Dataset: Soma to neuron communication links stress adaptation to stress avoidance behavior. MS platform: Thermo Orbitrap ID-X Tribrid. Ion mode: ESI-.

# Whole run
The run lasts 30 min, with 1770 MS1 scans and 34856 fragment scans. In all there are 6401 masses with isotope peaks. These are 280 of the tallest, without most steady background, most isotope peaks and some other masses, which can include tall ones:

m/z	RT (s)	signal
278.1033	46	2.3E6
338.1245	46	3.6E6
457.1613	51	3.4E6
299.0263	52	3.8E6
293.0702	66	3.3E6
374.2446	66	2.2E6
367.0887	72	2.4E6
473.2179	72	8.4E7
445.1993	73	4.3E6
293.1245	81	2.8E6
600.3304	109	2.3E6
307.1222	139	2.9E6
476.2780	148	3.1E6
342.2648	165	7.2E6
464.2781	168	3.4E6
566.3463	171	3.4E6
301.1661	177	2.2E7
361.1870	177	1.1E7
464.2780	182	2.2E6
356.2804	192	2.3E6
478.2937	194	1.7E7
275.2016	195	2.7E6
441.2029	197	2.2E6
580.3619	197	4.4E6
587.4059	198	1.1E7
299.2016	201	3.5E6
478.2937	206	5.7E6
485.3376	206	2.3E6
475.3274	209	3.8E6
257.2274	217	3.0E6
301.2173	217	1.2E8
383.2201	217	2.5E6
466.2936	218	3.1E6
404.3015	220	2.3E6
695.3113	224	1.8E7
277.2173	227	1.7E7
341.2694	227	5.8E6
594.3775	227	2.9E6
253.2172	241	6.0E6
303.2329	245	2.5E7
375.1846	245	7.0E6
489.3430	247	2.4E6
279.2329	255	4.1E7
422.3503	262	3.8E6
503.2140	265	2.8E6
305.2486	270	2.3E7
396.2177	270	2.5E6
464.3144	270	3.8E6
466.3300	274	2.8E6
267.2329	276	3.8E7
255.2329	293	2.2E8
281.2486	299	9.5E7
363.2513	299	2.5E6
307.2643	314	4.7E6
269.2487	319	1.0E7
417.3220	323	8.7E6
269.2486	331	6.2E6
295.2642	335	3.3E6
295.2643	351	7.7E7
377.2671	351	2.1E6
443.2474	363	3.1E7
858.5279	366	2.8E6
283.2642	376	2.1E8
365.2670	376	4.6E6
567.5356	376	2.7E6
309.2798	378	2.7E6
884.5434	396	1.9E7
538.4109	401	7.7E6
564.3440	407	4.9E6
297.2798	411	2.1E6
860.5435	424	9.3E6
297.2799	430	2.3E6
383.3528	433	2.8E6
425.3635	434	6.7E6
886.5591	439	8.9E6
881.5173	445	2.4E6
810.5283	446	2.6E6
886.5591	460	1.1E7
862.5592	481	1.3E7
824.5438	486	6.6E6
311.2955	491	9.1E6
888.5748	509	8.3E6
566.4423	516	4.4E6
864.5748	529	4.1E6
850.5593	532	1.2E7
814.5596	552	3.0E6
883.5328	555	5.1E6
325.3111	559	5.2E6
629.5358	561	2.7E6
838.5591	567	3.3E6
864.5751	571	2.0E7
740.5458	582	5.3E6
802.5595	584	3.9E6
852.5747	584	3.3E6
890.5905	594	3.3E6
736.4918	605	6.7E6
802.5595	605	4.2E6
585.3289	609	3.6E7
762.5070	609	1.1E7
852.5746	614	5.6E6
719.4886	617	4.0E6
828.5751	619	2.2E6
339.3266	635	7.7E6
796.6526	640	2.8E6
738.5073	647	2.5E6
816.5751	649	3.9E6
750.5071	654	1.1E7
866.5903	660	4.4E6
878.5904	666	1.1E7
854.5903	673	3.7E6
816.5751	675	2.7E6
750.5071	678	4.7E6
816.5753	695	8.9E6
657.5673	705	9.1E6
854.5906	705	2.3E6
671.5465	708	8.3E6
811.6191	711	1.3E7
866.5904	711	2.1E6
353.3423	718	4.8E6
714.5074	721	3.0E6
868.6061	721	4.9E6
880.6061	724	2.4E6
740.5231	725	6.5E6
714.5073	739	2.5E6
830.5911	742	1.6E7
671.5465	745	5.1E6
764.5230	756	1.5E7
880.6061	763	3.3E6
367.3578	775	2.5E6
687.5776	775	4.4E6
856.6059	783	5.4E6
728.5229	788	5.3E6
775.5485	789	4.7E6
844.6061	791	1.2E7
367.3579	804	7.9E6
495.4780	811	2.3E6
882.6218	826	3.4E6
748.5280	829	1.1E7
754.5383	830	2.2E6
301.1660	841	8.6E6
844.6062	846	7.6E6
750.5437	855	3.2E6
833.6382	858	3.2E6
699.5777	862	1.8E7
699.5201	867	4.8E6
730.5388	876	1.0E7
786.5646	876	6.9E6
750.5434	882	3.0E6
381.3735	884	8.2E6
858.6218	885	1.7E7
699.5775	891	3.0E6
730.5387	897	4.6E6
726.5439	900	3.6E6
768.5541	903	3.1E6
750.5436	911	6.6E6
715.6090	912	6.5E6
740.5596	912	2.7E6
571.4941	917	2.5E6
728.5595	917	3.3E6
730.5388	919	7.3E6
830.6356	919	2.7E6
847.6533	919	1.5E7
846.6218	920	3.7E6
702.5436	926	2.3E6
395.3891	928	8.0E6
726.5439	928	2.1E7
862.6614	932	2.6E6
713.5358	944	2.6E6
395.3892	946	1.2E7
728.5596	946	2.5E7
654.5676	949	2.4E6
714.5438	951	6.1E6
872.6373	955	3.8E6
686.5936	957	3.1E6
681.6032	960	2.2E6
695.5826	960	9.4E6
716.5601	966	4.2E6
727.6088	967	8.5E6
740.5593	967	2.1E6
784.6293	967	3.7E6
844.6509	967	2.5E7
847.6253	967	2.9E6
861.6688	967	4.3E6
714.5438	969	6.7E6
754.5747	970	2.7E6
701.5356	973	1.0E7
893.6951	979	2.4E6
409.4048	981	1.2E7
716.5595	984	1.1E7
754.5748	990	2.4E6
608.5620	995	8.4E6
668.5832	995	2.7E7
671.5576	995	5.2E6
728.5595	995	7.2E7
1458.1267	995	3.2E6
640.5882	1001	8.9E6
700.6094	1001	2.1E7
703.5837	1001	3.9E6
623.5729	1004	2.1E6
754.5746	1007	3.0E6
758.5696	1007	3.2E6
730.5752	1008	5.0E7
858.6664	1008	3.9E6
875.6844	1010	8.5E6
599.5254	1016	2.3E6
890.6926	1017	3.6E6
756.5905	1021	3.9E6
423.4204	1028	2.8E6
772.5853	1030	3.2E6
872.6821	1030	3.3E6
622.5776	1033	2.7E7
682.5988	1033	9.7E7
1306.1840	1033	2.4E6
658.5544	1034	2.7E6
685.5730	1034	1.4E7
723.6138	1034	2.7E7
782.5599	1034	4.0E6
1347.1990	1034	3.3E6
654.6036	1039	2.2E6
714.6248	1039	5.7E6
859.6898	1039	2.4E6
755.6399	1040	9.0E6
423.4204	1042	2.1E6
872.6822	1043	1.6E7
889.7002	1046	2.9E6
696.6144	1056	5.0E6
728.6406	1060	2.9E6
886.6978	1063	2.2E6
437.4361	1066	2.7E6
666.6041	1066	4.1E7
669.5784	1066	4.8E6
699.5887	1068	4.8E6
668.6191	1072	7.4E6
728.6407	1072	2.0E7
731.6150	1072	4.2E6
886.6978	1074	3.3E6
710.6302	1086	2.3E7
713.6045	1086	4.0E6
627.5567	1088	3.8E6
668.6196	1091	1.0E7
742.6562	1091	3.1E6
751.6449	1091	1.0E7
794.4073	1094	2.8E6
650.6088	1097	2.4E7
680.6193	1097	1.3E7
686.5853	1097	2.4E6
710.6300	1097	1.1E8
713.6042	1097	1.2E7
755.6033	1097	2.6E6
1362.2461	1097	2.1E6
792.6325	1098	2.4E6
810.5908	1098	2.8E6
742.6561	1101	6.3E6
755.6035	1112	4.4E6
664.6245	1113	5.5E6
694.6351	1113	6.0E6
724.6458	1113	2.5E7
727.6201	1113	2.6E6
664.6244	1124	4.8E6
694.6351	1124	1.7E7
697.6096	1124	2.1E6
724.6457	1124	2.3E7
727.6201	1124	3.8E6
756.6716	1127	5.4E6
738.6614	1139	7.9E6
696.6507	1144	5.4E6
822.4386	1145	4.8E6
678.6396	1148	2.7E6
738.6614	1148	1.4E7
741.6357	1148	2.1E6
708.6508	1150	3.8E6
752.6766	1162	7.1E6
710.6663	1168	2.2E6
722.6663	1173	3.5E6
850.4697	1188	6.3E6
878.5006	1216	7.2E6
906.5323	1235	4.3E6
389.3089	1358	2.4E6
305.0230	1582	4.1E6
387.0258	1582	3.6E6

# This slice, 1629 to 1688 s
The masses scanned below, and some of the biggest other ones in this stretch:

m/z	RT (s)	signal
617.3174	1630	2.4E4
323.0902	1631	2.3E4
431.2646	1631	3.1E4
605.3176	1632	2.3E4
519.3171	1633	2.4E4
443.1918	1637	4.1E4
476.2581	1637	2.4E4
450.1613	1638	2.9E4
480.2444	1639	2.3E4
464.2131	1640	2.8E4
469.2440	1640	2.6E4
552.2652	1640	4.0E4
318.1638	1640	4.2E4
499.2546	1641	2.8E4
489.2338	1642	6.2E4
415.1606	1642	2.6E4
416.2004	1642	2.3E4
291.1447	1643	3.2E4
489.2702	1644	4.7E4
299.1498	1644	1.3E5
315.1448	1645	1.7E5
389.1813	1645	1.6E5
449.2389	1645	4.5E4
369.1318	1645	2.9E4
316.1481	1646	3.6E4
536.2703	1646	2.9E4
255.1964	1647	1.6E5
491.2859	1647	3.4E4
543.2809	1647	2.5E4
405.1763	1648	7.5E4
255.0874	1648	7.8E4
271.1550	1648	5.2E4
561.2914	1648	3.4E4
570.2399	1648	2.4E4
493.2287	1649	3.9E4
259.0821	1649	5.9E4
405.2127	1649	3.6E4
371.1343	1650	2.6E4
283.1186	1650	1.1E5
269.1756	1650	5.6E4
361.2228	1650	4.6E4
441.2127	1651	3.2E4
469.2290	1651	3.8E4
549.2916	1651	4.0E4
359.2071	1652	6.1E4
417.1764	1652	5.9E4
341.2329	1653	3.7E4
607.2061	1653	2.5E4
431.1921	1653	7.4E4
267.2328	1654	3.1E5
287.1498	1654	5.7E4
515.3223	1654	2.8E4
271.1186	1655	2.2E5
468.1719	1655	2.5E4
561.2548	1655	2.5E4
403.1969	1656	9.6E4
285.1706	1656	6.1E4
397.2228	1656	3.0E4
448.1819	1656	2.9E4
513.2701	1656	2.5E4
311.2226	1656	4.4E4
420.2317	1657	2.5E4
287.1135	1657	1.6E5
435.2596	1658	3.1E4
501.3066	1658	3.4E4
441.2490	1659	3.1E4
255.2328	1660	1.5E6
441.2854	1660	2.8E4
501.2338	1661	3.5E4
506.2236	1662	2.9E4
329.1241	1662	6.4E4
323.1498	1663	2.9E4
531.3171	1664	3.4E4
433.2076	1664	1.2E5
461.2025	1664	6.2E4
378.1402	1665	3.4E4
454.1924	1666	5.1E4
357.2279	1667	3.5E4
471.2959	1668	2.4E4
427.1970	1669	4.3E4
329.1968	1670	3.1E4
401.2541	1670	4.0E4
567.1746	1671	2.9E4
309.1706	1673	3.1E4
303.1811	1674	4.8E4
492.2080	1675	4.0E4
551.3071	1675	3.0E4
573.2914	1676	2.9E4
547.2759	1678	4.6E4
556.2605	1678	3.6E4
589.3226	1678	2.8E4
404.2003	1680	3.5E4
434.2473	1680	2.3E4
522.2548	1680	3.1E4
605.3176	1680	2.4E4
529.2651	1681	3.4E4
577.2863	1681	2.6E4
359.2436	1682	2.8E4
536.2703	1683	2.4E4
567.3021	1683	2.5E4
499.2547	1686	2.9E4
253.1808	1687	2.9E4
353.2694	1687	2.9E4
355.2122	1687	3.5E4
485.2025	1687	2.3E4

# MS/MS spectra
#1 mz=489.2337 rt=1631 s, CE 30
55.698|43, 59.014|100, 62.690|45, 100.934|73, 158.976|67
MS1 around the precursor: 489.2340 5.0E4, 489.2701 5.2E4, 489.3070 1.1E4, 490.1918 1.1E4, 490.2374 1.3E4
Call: Tentative composition C23H37O11-. Another ion of the same compound would help confirm this. Some main peaks are unassigned, so the spectrum may be mixed. The spectrum may be mixed.

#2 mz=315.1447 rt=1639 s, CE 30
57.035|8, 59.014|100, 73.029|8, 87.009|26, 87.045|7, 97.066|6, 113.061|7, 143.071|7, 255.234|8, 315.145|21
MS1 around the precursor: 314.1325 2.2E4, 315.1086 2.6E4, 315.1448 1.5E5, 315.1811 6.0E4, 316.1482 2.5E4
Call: Peaks explained: 87.009 C3H3O3-, 59.014 C2H3O2-, 57.035 C3H5O-. Tentative composition C15H23O7-. Confidence 0.69.

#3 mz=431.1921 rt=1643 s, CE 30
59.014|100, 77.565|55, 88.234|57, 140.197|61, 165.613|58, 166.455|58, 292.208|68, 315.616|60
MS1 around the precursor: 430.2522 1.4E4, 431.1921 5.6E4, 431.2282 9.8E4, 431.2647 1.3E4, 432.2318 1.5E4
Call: Tentative composition C20H31O10-. This scan alone may not settle the call. Some main peaks are unassigned, so the spectrum may be mixed. The spectrum may be mixed.

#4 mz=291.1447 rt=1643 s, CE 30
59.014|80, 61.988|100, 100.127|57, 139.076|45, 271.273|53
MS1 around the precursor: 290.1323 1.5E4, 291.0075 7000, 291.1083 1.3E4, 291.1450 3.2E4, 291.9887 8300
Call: Tentative composition C13H23O7-. This scan alone may not settle the call. Confidence 0.81.

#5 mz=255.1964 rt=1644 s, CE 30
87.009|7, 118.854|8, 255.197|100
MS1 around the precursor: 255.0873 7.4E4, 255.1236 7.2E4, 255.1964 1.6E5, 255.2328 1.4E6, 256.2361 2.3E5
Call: Ion formula C15H27O3-; adduct and structure open. This scan alone may not settle the call. The spectrum may be mixed.

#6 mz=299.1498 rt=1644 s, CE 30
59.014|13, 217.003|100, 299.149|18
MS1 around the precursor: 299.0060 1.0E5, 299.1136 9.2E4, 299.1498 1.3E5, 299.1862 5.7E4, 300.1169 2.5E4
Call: Tentative composition C15H23O6-. Another ion of the same compound would help confirm this. Some main peaks are unassigned, so the spectrum may be mixed. The spectrum may be mixed.

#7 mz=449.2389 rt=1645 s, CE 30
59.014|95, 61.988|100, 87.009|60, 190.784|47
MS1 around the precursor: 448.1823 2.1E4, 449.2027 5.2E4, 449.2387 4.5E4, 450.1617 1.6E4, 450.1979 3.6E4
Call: Ion formula C21H37O10-; adduct and structure open. Another ion of the same compound would help confirm this. Confidence 0.96. The spectrum may be mixed.

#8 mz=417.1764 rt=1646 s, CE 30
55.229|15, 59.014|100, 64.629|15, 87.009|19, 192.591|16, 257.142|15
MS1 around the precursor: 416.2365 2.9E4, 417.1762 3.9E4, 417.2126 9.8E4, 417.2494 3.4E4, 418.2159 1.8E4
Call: Ion formula C19H29O10-; adduct and structure open. Confidence 0.90. The spectrum may be mixed.

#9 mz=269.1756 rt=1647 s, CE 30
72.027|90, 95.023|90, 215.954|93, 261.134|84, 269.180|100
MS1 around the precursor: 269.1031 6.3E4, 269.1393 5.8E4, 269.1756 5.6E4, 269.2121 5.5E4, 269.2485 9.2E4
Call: Tentative composition C15H25O4-. The spectrum may be mixed.

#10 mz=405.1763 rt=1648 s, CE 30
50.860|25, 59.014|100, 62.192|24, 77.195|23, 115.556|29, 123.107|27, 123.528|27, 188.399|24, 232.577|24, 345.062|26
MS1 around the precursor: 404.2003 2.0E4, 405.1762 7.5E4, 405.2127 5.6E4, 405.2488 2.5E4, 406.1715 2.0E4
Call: Ion formula C18H29O10-; adduct and structure open. Some main peaks are unassigned, so the spectrum may be mixed. The spectrum may be mixed.

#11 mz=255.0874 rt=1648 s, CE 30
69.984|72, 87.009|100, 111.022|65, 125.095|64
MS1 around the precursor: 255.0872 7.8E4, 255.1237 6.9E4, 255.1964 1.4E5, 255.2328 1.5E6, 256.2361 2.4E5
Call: Tentative composition C12H15O6-. The spectrum may be mixed.

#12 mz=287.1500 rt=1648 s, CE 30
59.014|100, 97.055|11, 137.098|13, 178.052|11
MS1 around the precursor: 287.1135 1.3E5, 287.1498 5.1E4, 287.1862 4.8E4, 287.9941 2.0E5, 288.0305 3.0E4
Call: Fragments: 137.098 C9H13O-, 59.014 C2H3O2-. Ion formula C14H23O6-; adduct and structure open. Confidence 0.98.

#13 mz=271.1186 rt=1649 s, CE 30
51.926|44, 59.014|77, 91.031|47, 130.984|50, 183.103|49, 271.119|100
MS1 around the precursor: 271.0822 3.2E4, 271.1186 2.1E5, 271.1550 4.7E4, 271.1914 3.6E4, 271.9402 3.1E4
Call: Assigned product ions: 183.103 C10H15O3-, 59.014 C2H3O2-. Tentative composition C13H19O6-.

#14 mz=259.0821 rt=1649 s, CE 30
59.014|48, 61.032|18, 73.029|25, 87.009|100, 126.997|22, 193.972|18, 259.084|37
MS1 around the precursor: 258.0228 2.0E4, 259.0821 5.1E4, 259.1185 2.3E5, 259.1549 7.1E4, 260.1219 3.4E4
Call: No confident formula. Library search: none. The spectrum may be mixed.

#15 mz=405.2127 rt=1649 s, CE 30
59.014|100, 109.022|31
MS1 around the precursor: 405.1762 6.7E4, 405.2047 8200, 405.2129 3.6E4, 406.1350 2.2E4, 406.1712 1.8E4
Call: Tentative composition C19H33O9-. This scan alone may not settle the call. Confidence 0.86. The spectrum may be mixed.

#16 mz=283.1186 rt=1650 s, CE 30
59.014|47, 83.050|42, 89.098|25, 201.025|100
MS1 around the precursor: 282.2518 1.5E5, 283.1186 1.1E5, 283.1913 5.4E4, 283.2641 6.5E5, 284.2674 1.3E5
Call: Fragments: 83.050 C5H7O-, 59.014 C2H3O2-. Tentative composition C14H19O6-. Confidence 0.64. The spectrum may be mixed.

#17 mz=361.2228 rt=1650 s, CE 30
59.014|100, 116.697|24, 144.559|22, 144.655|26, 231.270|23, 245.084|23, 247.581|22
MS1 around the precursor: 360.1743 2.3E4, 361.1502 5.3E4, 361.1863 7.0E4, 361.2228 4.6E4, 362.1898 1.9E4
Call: Ion formula C18H33O7-; adduct and structure open. Some main peaks are unassigned, so the spectrum may be mixed. The spectrum may be mixed.

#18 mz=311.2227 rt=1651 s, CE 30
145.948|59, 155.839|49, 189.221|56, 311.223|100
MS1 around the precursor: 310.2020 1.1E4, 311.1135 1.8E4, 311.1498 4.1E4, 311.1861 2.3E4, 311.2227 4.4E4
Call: Tentative composition C18H31O4-. This scan alone may not settle the call. The spectrum may be mixed.

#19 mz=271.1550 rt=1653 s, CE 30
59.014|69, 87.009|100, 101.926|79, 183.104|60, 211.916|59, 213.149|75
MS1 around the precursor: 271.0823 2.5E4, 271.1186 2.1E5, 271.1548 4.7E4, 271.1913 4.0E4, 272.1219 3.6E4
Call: Ion formula C14H23O5-; adduct and structure open. This scan alone may not settle the call. Confidence 0.94. The spectrum may be mixed.

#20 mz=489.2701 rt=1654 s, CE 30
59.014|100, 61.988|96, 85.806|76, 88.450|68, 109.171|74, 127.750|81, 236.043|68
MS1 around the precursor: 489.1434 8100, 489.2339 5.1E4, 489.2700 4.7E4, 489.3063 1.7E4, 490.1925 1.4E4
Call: Tentative composition C24H41O10-. This scan alone may not settle the call. Some main peaks are unassigned, so the spectrum may be mixed. The spectrum may be mixed.

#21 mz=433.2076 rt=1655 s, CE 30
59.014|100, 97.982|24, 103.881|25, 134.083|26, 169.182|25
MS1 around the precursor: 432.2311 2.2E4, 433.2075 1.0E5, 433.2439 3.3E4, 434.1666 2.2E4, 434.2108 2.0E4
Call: Tentative composition C20H33O10-. Confidence 0.68.

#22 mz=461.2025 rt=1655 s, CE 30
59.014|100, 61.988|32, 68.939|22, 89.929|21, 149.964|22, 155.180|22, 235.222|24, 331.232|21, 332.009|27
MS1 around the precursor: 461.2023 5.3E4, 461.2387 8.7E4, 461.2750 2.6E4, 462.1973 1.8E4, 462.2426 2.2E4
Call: Tentative composition C21H33O11-. This scan alone may not settle the call. Some main peaks are unassigned, so the spectrum may be mixed. The spectrum may be mixed.

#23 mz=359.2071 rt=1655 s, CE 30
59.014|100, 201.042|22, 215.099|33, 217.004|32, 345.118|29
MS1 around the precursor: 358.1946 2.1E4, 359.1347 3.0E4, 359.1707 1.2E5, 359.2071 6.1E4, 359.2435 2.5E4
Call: Tentative composition C18H31O7-. The spectrum may be mixed.

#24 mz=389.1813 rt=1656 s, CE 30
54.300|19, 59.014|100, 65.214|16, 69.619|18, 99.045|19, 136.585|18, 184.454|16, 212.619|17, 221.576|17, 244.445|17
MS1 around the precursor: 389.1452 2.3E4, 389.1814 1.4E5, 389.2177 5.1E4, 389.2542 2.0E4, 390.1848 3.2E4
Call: Peaks explained: 99.045 C5H7O2-, 59.014 C2H3O2-. Ion formula C18H29O9-; adduct and structure open. Some main peaks are unassigned, so the spectrum may be mixed.

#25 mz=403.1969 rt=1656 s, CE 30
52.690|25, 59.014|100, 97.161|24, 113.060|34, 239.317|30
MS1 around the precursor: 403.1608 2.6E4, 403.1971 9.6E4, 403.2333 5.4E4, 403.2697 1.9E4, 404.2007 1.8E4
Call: Fragment formulas: 113.060 C6H9O2-, 59.014 C2H3O2-. Tentative composition C19H31O9-. Confidence 0.62. The spectrum may be mixed.

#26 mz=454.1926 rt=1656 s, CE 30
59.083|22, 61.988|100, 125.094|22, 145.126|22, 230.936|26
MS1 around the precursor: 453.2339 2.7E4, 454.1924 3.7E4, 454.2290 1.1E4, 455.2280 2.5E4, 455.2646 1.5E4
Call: Formula candidates: C18H32NO12- 0.33. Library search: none.

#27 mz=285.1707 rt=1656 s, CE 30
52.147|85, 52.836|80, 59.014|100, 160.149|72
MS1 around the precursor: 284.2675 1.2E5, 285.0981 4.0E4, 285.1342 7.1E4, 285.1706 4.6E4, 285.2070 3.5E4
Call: Tentative composition C15H25O5-. This scan alone may not settle the call. The spectrum may be mixed.

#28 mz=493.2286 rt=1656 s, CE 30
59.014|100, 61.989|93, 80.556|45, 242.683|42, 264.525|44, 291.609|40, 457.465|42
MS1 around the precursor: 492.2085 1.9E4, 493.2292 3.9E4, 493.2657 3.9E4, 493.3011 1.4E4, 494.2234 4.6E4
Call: Ion formula C22H37O12-; adduct and structure open. Another ion of the same compound would help confirm this. Some main peaks are unassigned, so the spectrum may be mixed. The spectrum may be mixed.

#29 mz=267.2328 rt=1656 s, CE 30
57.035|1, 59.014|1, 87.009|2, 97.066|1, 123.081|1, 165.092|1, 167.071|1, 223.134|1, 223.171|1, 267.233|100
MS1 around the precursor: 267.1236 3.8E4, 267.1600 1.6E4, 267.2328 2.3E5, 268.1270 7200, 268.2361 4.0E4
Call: Fragments: 223.171 C14H23O2-, 123.081 C8H11O-, 97.066 C6H9O-, 59.014 C2H3O2-, 57.035 C3H5O-. Likely formula C17H32O2 ([M-H]-, ion C17H31O2-).

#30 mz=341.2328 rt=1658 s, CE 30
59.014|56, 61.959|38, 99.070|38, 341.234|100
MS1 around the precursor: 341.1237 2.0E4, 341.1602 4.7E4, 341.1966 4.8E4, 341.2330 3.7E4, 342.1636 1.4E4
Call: Tentative composition C19H33O5-. The spectrum may be mixed.

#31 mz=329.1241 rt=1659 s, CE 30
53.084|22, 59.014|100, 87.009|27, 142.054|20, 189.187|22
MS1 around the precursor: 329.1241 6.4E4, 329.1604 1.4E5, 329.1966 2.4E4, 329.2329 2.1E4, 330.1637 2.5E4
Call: Tentative composition C15H21O8-. Confidence 0.89. The spectrum may be mixed.

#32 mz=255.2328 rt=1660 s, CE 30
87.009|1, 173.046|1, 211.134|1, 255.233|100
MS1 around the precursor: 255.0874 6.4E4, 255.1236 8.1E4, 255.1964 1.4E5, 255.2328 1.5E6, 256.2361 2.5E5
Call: Tentative composition C16H31O2-.

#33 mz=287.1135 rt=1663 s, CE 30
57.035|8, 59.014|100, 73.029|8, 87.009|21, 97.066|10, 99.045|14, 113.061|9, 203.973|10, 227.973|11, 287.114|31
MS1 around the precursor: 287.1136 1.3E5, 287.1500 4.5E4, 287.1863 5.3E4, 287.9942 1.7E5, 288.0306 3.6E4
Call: Peaks explained: 99.045 C5H7O2-, 97.066 C6H9O-, 87.009 C3H3O3-, 59.014 C2H3O2-. Tentative composition C13H19O7-. Confidence 0.88.

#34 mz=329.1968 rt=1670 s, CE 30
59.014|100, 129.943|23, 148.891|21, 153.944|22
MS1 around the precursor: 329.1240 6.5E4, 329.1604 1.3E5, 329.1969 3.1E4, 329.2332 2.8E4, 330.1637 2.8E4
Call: Ion formula C17H29O6-; adduct and structure open. Confidence 0.90.

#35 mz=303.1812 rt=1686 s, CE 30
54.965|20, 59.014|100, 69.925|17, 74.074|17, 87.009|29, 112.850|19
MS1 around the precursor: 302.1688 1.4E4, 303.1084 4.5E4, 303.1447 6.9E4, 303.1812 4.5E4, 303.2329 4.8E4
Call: Assigned ions: 87.009 C3H3O3-, 59.014 C2H3O2-. Tentative composition C15H27O6-. Confidence 0.69. The spectrum may be mixed.

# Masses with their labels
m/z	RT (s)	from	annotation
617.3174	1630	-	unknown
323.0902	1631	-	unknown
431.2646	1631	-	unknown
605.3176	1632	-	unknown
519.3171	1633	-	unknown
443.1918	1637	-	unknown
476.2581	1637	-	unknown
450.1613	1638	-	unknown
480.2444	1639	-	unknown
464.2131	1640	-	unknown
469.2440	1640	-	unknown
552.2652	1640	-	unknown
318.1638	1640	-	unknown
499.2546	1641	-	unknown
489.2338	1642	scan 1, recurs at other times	tentatively C23H37O11- (the spectrum may be mixed) (perhaps background, or a peak's tail)
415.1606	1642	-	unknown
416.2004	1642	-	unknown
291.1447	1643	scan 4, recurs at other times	tentatively C13H23O7- (perhaps background, or a peak's tail)
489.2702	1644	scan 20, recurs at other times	tentatively C24H41O10- (the spectrum may be mixed) (perhaps background, or a peak's tail)
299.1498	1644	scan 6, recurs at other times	tentatively C15H23O6- (the spectrum may be mixed) (perhaps background, or a peak's tail)
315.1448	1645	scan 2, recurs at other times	tentatively C15H23O7- (perhaps background, or a peak's tail)
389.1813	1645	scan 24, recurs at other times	probably C18H29O9- (the spectrum may be mixed) (perhaps background, or a peak's tail)
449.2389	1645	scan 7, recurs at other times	probably C21H37O10- (the spectrum may be mixed) (perhaps background, or a peak's tail)
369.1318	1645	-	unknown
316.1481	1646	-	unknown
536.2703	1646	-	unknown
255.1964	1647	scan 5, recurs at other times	probably C15H27O3- (the spectrum may be mixed) (perhaps background, or a peak's tail)
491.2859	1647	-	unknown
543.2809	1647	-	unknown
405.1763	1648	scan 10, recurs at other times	probably C18H29O10- (the spectrum may be mixed) (perhaps background, or a peak's tail)
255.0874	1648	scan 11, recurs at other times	tentatively C12H15O6- (the spectrum may be mixed) (perhaps background, or a peak's tail)
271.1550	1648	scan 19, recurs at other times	probably C14H23O5- (the spectrum may be mixed) (perhaps background, or a peak's tail)
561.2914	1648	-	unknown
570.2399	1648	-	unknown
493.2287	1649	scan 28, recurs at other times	probably C22H37O12- (the spectrum may be mixed) (perhaps background, or a peak's tail)
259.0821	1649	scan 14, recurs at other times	unknown (perhaps background, or a peak's tail)
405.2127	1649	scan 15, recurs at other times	tentatively C19H33O9- (the spectrum may be mixed) (perhaps background, or a peak's tail)
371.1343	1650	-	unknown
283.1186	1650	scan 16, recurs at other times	tentatively C14H19O6- (the spectrum may be mixed) (perhaps background, or a peak's tail)
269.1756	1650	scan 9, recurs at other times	tentatively C15H25O4- (the spectrum may be mixed) (perhaps background, or a peak's tail)
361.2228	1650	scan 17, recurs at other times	probably C18H33O7- (the spectrum may be mixed) (perhaps background, or a peak's tail)
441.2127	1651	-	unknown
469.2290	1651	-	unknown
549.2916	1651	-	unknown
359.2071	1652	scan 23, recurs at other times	tentatively C18H31O7- (the spectrum may be mixed) (perhaps background, or a peak's tail)
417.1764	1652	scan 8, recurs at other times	C19H29O10- (the spectrum may be mixed) (perhaps background, or a peak's tail)
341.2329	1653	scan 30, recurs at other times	tentatively C19H33O5- (the spectrum may be mixed) (perhaps background, or a peak's tail)
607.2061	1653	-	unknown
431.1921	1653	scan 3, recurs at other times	tentatively C20H31O10- (the spectrum may be mixed) (perhaps background, or a peak's tail)
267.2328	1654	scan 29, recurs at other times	probably C17H32O2 [M-H]- (perhaps background, or a peak's tail)
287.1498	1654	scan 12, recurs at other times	C14H23O6- (perhaps background, or a peak's tail)
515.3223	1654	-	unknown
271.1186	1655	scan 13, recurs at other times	tentatively C13H19O6- (perhaps background, or a peak's tail)
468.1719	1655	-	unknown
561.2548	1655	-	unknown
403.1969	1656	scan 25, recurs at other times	tentatively C19H31O9- (the spectrum may be mixed) (perhaps background, or a peak's tail)
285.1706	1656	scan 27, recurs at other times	tentatively C15H25O5- (the spectrum may be mixed) (perhaps background, or a peak's tail)
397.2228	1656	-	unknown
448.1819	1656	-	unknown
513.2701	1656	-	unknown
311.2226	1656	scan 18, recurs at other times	tentatively C18H31O4- (the spectrum may be mixed) (perhaps background, or a peak's tail)
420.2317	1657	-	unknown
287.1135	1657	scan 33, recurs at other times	tentatively C13H19O7- (perhaps background, or a peak's tail)
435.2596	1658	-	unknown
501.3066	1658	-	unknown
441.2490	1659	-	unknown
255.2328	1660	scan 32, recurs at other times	tentatively C16H31O2- (perhaps background, or a peak's tail)
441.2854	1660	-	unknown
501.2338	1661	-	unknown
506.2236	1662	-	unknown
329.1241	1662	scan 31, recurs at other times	tentatively C15H21O8- (the spectrum may be mixed) (perhaps background, or a peak's tail)
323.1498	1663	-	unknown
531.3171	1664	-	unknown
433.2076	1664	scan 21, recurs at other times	tentatively C20H33O10- (perhaps background, or a peak's tail)
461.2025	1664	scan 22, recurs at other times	tentatively C21H33O11- (the spectrum may be mixed) (perhaps background, or a peak's tail)
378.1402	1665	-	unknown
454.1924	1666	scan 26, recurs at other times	unknown (perhaps background, or a peak's tail)
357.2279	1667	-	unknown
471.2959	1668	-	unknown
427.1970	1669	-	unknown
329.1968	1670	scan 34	C17H29O6-
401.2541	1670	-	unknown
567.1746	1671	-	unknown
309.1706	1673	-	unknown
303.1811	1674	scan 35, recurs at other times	tentatively C15H27O6- (the spectrum may be mixed) (perhaps background, or a peak's tail)
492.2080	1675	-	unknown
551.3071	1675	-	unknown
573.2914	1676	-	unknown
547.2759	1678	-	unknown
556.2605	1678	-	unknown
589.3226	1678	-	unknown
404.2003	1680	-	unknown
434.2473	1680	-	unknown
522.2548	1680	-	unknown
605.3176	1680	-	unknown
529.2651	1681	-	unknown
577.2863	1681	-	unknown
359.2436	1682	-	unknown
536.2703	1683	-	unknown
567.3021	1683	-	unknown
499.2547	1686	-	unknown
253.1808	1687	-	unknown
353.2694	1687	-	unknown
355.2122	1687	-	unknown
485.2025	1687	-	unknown